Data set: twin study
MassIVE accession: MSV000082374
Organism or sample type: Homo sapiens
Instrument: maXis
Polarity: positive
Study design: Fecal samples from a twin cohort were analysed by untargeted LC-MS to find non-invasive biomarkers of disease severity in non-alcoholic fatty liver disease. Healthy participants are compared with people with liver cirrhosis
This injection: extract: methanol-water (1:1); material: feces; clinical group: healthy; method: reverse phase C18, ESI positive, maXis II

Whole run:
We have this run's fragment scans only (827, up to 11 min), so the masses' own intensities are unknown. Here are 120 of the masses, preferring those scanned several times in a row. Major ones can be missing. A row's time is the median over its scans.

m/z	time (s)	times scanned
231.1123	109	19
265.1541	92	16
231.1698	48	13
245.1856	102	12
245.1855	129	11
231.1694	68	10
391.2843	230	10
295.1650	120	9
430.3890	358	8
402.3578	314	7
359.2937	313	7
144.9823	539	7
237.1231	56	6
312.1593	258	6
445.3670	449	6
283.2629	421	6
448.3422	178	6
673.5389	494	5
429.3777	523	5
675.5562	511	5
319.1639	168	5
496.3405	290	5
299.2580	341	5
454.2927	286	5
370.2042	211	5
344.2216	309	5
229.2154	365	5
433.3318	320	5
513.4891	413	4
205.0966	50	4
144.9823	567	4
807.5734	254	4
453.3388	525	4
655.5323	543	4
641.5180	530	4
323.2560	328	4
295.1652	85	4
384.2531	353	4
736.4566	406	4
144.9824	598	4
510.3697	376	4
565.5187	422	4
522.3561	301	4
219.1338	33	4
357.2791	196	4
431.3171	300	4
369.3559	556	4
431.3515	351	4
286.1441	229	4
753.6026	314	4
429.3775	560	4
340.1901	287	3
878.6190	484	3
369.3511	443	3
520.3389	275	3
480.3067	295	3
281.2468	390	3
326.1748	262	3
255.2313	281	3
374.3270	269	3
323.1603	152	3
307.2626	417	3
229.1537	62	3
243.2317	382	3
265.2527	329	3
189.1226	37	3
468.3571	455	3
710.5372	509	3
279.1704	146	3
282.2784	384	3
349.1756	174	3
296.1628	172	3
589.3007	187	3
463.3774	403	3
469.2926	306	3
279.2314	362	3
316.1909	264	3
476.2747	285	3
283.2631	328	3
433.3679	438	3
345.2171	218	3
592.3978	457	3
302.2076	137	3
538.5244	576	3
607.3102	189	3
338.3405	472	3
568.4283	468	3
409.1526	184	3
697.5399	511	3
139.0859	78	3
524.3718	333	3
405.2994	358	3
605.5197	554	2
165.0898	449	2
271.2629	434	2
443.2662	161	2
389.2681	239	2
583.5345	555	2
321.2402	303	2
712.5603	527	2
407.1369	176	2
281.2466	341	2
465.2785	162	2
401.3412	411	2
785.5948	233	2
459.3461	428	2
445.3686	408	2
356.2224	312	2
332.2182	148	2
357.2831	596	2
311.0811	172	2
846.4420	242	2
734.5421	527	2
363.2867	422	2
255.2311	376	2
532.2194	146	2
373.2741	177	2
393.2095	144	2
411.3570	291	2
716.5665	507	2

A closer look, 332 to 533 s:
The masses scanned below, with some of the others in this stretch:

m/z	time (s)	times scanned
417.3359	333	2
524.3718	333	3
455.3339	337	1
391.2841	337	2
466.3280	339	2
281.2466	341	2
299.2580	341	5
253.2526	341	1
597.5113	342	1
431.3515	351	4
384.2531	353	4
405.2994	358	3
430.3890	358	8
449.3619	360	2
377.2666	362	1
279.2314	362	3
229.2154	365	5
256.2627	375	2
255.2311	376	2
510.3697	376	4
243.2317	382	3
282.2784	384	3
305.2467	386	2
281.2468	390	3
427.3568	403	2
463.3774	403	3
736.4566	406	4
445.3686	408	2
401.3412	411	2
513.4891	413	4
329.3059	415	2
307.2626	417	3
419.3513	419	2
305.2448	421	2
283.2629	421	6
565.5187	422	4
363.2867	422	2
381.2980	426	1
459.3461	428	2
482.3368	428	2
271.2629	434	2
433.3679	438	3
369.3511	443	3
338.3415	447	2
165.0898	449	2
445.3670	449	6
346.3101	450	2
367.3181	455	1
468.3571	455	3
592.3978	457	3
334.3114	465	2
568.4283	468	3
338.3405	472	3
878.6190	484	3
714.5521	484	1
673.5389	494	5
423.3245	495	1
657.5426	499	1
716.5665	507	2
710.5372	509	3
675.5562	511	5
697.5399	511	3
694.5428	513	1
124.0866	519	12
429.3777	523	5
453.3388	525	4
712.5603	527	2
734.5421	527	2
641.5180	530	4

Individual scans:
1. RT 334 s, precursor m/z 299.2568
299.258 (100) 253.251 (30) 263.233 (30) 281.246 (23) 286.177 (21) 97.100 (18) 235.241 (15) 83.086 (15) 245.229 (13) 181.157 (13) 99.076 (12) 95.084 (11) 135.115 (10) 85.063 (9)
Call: Ion formula C18H35O3+; adduct and structure open.

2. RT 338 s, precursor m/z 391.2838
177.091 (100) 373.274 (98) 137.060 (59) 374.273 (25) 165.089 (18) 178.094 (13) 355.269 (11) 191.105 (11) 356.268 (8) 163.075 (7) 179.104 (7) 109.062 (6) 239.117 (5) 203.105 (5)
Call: C24H39O4+; most likely C24H38O4 as [M+H]+. No structure assigned.
Fragment ions:
  373.274 C24H37O3+ loss of H2O
  203.105 C13H15O2+ loss of C11H24O2
  191.105 C12H15O2+
  177.091 C11H13O2+
  163.075 C10H11O2+
  137.060 C8H9O2+

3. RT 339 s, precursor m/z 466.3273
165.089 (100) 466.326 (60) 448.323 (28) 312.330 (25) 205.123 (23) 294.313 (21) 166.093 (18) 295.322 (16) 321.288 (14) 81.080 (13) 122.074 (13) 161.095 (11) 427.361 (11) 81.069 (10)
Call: Ion formula C23H49NO6P+; adduct and structure open. A better scan would help confirm this.

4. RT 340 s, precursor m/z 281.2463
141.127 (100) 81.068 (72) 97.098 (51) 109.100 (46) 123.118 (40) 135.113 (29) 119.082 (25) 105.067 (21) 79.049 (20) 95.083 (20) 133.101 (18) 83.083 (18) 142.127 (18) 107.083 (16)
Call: Ion formula C18H33O2+; adduct and structure open. Some main peaks are unassigned, so the spectrum may be mixed.

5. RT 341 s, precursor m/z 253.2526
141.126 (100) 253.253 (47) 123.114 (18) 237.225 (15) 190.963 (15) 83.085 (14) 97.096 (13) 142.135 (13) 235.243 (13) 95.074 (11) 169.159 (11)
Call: Tentative composition C17H33O+.
Fragment ions:
  253.253 C17H33O+ precursor
  169.159 C11H21O+ loss of C6H12
  141.126 C9H17O+ loss of C8H16
  83.085 C6H11+ loss of C11H22O
Ranked candidates for C17H32O [M+H]+:
  Siphonarienone, CCCC(C)CC(C)CC(C)C=C(C)C(=O)CC (17%)
  heptadec-16-en-2-one, C=CCCCCCCCCCCCCCC(C)=O (6%)
  heptadec-16-en-7-one, C=CCCCCCCCCC(=O)CCCCCC (6%)
  something else (71%)

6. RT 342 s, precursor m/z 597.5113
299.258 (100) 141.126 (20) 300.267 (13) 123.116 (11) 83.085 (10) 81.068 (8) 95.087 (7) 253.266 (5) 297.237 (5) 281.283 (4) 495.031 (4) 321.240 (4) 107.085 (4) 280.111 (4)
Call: Tentative composition C36H69O6+. A better scan would help confirm this.

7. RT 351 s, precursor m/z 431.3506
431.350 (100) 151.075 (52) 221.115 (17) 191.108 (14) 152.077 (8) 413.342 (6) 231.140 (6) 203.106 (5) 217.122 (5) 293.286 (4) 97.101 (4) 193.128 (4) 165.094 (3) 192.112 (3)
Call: Tentative composition C28H47O3+. A better scan would help confirm this.
Fragment ions:
  431.350 C28H47O3+ precursor
  413.342 C28H45O2+ loss of H2O
  221.115 C13H17O3+
  217.122 C14H17O2+
  203.106 C13H15O2+
  151.075 C9H11O2+
  97.101 C7H13+

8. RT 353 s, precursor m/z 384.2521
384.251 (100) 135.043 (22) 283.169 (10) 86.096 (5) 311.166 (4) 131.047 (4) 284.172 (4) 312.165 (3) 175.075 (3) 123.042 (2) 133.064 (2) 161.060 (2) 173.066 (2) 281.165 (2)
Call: Likely guineensine, CC(C)CNC(=O)C=CC=CCCCCCCC=Cc1ccc2c(c1)OCO2 or a close isomer (C24H33NO3, [M+H]+). Class: Benzodioxoles.
Fragment ions:
  384.251 C24H34NO3+ precursor
  283.169 C19H23O2+ loss of C5H11NO
  175.075 C11H11O2+
  135.043 C8H7O2+
  133.064 C9H9O+
  123.042 C7H7O2+
  86.096 C5H12N+
Ranked candidates for C24H33NO3 [M+H]+:
  guineensine, CC(C)CNC(=O)C=CC=CCCCCCCC=Cc1ccc2c(c1)OCO2 (26%)
  CCC(C)NC(=O)C=CC=CCCCCCCC=Cc1ccc2c(c1)OCO2 (13%)
  CC(C)CNC(=O)C=CC=CCCCCC=CCCc1ccc2c(c1)OCO2 (in silico) (3%)
  something else (58%)

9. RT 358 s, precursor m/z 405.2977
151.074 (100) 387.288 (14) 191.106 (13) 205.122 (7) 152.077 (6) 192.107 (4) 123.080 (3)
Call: [M+H]+ of C25H40O4; a weak lead is 11'-Carboxy-gamma-chromanol, Cc1c(O)cc2c(c1C)OC(C)(CCCC(C)CCCC(C)CCC(=O)O)CC2 or something close to it.
Fragment ions:
  387.288 C25H39O3+ loss of H2O
  205.122 C13H17O2+
  191.106 C12H15O2+
  151.074 C9H11O2+

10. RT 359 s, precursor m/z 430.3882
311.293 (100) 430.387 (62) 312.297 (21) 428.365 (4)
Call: [M]+ of C25H52NO4; a weak lead is bis(2-hydroxyethyl)-methyl-(2-octadecanoyloxyethyl)azanium, CCCCCCCCCCCCCCCCCC(=O)OCC[N+](C)(CCO)CCO or something close to it.
Fragment ions:
  430.387 C25H52NO4+ precursor
  311.293 C20H39O2+ loss of C5H13NO2

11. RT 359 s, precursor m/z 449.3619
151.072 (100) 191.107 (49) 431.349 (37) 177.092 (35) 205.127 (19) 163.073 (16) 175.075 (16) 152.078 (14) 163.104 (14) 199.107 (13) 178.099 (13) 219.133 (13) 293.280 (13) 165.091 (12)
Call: Tentative composition C28H49O4+. Some main peaks are unassigned, so the spectrum may be mixed.

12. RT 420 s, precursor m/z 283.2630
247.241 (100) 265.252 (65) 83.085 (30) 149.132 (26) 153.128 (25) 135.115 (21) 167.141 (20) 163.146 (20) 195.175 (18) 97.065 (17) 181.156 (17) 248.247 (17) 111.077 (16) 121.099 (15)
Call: Ion formula C18H35O2+; adduct and structure open. Possibly formed in the source.
Fragment ions:
  265.252 C18H33O+ loss of H2O
  247.241 C18H31+ loss of 2 H2O
  167.141 C11H19O+ loss of C7H16O
  149.132 C11H17+
  135.115 C10H15+
  97.065 C6H9O+ loss of C12H26O
  83.085 C6H11+

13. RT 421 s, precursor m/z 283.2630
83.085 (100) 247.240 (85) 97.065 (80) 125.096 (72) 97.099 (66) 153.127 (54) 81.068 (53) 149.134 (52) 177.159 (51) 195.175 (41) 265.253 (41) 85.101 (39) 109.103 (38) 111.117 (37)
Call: Ion formula C18H35O2+; adduct and structure open. Possibly formed in the source.
Fragment ions:
  265.253 C18H33O+ loss of H2O
  247.240 C18H31+ loss of 2 H2O
  153.127 C10H17O+ loss of C8H18O
  125.096 C8H13O+ loss of C10H22O
  111.117 C8H15+ loss of C10H20O2
  97.065 C6H9O+ loss of C12H26O
  85.101 C6H13+ loss of C12H22O2
  83.085 C6H11+

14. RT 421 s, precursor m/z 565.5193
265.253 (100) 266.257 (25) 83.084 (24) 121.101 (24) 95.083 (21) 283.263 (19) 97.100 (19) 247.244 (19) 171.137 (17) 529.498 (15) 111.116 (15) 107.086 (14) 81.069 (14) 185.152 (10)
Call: Ion formula C36H69O4+; adduct and structure open.
Fragment ions:
  529.498 C36H65O2+ loss of 2 H2O
  283.263 C18H35O2+
  265.253 C18H33O+
  185.152 C11H21O2+
  171.137 C10H19O2+
  121.101 C9H13+
  111.116 C8H15+
  107.086 C8H11+
  97.100 C7H13+
  83.084 C6H11+
  81.069 C6H9+

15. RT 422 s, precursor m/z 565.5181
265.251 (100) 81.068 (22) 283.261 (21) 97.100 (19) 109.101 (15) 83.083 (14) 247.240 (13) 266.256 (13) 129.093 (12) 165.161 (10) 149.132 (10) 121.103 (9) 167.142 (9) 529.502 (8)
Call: Ion formula C36H69O4+; adduct and structure open.
Fragment ions:
  283.261 C18H35O2+
  265.251 C18H33O+
  247.240 C18H31+
  167.142 C11H19O+
  149.132 C11H17+
  109.101 C8H13+
  97.100 C7H13+
  81.068 C6H9+

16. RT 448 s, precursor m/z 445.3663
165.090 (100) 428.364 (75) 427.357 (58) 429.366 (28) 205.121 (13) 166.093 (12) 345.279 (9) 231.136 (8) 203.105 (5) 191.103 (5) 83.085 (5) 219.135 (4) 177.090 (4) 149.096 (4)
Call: Ion formula C29H49O3+; adduct and structure open.
Fragment ions:
  428.364 C29H48O2+•
  427.357 C29H47O2+ loss of H2O
  345.279 C23H37O2+ loss of C6H12O
  231.136 C15H19O2+
  219.135 C14H19O2+
  205.121 C13H17O2+
  203.105 C13H15O2+
  165.090 C10H13O2+
  83.085 C6H11+

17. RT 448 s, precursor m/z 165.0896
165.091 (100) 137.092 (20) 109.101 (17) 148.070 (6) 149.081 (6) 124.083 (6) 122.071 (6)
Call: Tentative composition C10H13O2+. A better scan would help confirm this.

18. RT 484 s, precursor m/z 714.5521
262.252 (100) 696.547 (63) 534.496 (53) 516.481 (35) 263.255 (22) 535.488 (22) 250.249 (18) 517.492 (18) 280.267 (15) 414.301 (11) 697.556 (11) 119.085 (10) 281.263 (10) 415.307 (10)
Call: Likely the lipid HexCer 34:2;O3 (C40H75NO9, [M+H]+).

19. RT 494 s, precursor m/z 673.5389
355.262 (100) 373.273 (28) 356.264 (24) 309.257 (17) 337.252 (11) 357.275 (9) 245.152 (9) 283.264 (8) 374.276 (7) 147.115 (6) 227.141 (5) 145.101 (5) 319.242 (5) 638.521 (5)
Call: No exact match. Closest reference: *OC1CCC2(C)C(C1)CC(O)C1C2CC(O)C2(C)C(C(C)CCC(=O)O)CCC12 with * = one 22:1 acyl chain ([M+H]+ 729.6028), shifted by -56.0626 (-C4H8). Likely C42H72O6, observed as [M+H]+. The formula is firmer than the structure.
Fragment ions:
  373.273 C24H37O3+
  355.262 C24H35O2+
  337.252 C24H33O+
  319.242 C24H31+
  245.152 C16H21O2+
  227.141 C16H19O+
  145.101 C11H13+

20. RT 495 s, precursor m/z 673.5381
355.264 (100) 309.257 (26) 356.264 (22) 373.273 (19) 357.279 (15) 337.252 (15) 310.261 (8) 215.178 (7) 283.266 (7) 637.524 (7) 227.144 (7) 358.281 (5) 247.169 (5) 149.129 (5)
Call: Ion formula C42H73O6+; adduct and structure open. A better scan would help confirm this.

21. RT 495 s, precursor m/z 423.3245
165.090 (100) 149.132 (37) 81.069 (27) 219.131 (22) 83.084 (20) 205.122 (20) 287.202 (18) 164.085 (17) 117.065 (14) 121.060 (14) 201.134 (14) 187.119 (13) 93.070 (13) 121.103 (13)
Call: Tentative composition C29H43O2+.

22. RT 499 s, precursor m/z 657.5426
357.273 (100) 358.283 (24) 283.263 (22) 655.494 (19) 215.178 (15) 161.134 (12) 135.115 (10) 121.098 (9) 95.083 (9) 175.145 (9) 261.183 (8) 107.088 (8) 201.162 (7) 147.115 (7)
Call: C42H73O5+; most likely C42H72O5 as [M+H]+. No structure assigned. Some main peaks are unassigned, so the spectrum may be mixed.

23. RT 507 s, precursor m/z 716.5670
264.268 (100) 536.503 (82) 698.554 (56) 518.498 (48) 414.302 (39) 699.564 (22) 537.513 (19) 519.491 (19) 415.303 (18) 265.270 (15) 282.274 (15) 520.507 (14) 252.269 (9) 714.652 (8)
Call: C40H78NO9+; most likely C40H77NO9 as [M+H]+. No structure assigned.
Fragment ions:
  698.554 C40H76NO8+ loss of H2O
  536.503 C34H66NO3+ loss of C6H12O6
  520.507 C34H66NO2+ loss of C6H12O7
  519.491 C38H63+
  264.268 C18H34N+

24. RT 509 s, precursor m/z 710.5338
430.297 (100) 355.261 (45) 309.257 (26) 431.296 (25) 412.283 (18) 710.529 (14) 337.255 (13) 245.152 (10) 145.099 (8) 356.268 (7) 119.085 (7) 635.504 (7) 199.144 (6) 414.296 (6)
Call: C44H72NO6+; most likely C44H71NO6 as [M+H]+. No structure assigned.

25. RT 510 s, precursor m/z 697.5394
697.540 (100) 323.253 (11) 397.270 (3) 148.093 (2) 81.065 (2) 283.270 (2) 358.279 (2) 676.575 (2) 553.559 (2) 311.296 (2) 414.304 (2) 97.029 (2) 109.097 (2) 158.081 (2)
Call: Small ions: 158.081 C7H12NO3+, 97.029 C5H5O2+.

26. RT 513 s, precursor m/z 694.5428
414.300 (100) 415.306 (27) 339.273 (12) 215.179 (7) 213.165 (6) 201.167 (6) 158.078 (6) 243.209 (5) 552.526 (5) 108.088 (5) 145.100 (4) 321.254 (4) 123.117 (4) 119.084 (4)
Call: [M+H-H2O]+ of C44H73NO6; a weak lead is CCCCCC=CCC=CCCCCCCCC(=O)OC1CCC2(C)C(CCC3C2CC(O)C2(C)C(C(C)CCC(=O)NCC(=O)O)CCC32)C1 or something close to it.
Fragment ions:
  414.300 C26H40NO3+
  243.209 C18H27+
  215.179 C16H23+
  145.100 C11H13+

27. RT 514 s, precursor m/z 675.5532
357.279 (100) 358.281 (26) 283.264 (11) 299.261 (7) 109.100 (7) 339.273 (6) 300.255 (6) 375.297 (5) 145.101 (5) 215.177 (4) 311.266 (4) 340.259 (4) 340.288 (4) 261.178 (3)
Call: Tentative composition C42H75O6+. A better scan would help confirm this.
Fragment ions:
  357.279 C24H37O2+
  145.101 C11H13+
  109.100 C8H13+

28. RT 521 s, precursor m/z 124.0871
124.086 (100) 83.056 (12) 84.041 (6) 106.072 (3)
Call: Tentative composition C6H10N3+.

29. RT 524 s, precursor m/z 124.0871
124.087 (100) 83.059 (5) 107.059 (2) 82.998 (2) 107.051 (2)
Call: Ion formula C6H10N3+; adduct and structure open.
Fragment ions:
  124.087 C6H10N3+ precursor
  107.059 C6H7N2+ loss of NH3
  83.059 C4H7N2+ loss of C2H3N

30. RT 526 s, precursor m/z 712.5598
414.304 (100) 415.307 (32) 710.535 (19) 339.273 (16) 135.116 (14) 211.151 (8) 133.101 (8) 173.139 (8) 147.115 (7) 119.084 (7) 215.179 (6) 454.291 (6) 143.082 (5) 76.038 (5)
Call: Small ions: 147.115 C11H15+, 135.116 C10H15+, 133.101 C10H13+, 119.084 C9H11+.

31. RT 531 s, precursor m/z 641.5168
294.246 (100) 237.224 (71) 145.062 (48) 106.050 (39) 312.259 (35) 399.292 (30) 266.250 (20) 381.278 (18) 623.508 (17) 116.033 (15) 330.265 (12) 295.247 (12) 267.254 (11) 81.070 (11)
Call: Small ions: 116.033 C4H6NO3+, 106.050 C3H8NO3+, 81.070 C6H9+.

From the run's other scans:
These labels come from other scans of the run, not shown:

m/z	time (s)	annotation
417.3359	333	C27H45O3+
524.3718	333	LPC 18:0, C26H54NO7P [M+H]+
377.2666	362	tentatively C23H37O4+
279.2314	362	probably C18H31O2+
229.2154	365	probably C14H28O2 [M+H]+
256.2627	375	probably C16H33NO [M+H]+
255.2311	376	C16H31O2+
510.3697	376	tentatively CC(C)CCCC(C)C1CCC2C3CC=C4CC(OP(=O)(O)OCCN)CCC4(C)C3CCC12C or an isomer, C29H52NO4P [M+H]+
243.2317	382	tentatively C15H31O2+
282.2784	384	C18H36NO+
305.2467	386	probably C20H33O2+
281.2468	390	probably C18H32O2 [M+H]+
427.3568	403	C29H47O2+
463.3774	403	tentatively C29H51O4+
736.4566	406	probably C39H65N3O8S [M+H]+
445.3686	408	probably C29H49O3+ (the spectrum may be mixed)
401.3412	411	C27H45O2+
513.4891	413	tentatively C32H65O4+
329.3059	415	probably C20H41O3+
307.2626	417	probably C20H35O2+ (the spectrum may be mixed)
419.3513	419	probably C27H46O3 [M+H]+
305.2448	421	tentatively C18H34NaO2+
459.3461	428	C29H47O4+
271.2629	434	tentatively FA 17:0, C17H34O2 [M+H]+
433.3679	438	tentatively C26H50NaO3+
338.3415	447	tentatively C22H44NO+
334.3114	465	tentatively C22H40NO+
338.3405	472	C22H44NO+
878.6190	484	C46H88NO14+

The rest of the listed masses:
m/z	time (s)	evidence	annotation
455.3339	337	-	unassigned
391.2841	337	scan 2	probably C24H38O4 [M+H]+
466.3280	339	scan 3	probably C23H49NO6P+
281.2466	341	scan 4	probably C18H33O2+ (the spectrum may be mixed)
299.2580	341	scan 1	probably C18H35O3+
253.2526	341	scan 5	tentatively C17H33O+
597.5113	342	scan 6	tentatively C36H69O6+
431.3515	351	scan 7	tentatively C28H47O3+
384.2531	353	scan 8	likely guineensine or an isomer, C24H33NO3 [M+H]+
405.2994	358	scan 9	tentatively 11'-Carboxy-gamma-chromanol or an isomer, C25H40O4 [M+H]+
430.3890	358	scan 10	tentatively bis(2-hydroxyethyl)-methyl-(2-octadecanoyloxyethyl)azanium or an isomer, C25H52NO4 [M]+, usually a lab contaminant
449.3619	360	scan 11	tentatively C28H49O4+ (the spectrum may be mixed)
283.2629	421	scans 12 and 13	C18H35O2+
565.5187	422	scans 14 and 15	C36H69O4+
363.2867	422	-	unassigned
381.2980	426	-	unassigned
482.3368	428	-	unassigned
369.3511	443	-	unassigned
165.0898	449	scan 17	tentatively C10H13O2+
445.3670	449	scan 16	C29H49O3+
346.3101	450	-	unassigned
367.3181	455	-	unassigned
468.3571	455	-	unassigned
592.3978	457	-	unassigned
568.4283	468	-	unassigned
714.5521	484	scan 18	likely HexCer 34:2;O3, C40H75NO9 [M+H]+
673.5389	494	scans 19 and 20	probably C42H72O6 [M+H]+
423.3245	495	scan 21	tentatively C29H43O2+
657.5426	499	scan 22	probably C42H72O5 [M+H]+ (the spectrum may be mixed)
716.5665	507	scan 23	probably C40H77NO9 [M+H]+
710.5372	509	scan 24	probably C44H71NO6 [M+H]+
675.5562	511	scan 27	tentatively C42H75O6+
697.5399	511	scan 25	unassigned
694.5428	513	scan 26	tentatively CCCCCC=CCC=CCCCCCCCC(=O)OC1CCC2(C)C(CCC3C2CC(O)C2(C)C(C(C)CCC(=O)NCC(=O)O)CCC32)C1 or an isomer, C44H73NO6 [M+H-H2O]+
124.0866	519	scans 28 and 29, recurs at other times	tentatively C6H10N3+ (perhaps background, or a peak's tail)
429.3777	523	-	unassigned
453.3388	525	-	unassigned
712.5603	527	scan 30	unassigned
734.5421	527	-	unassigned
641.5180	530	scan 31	unassigned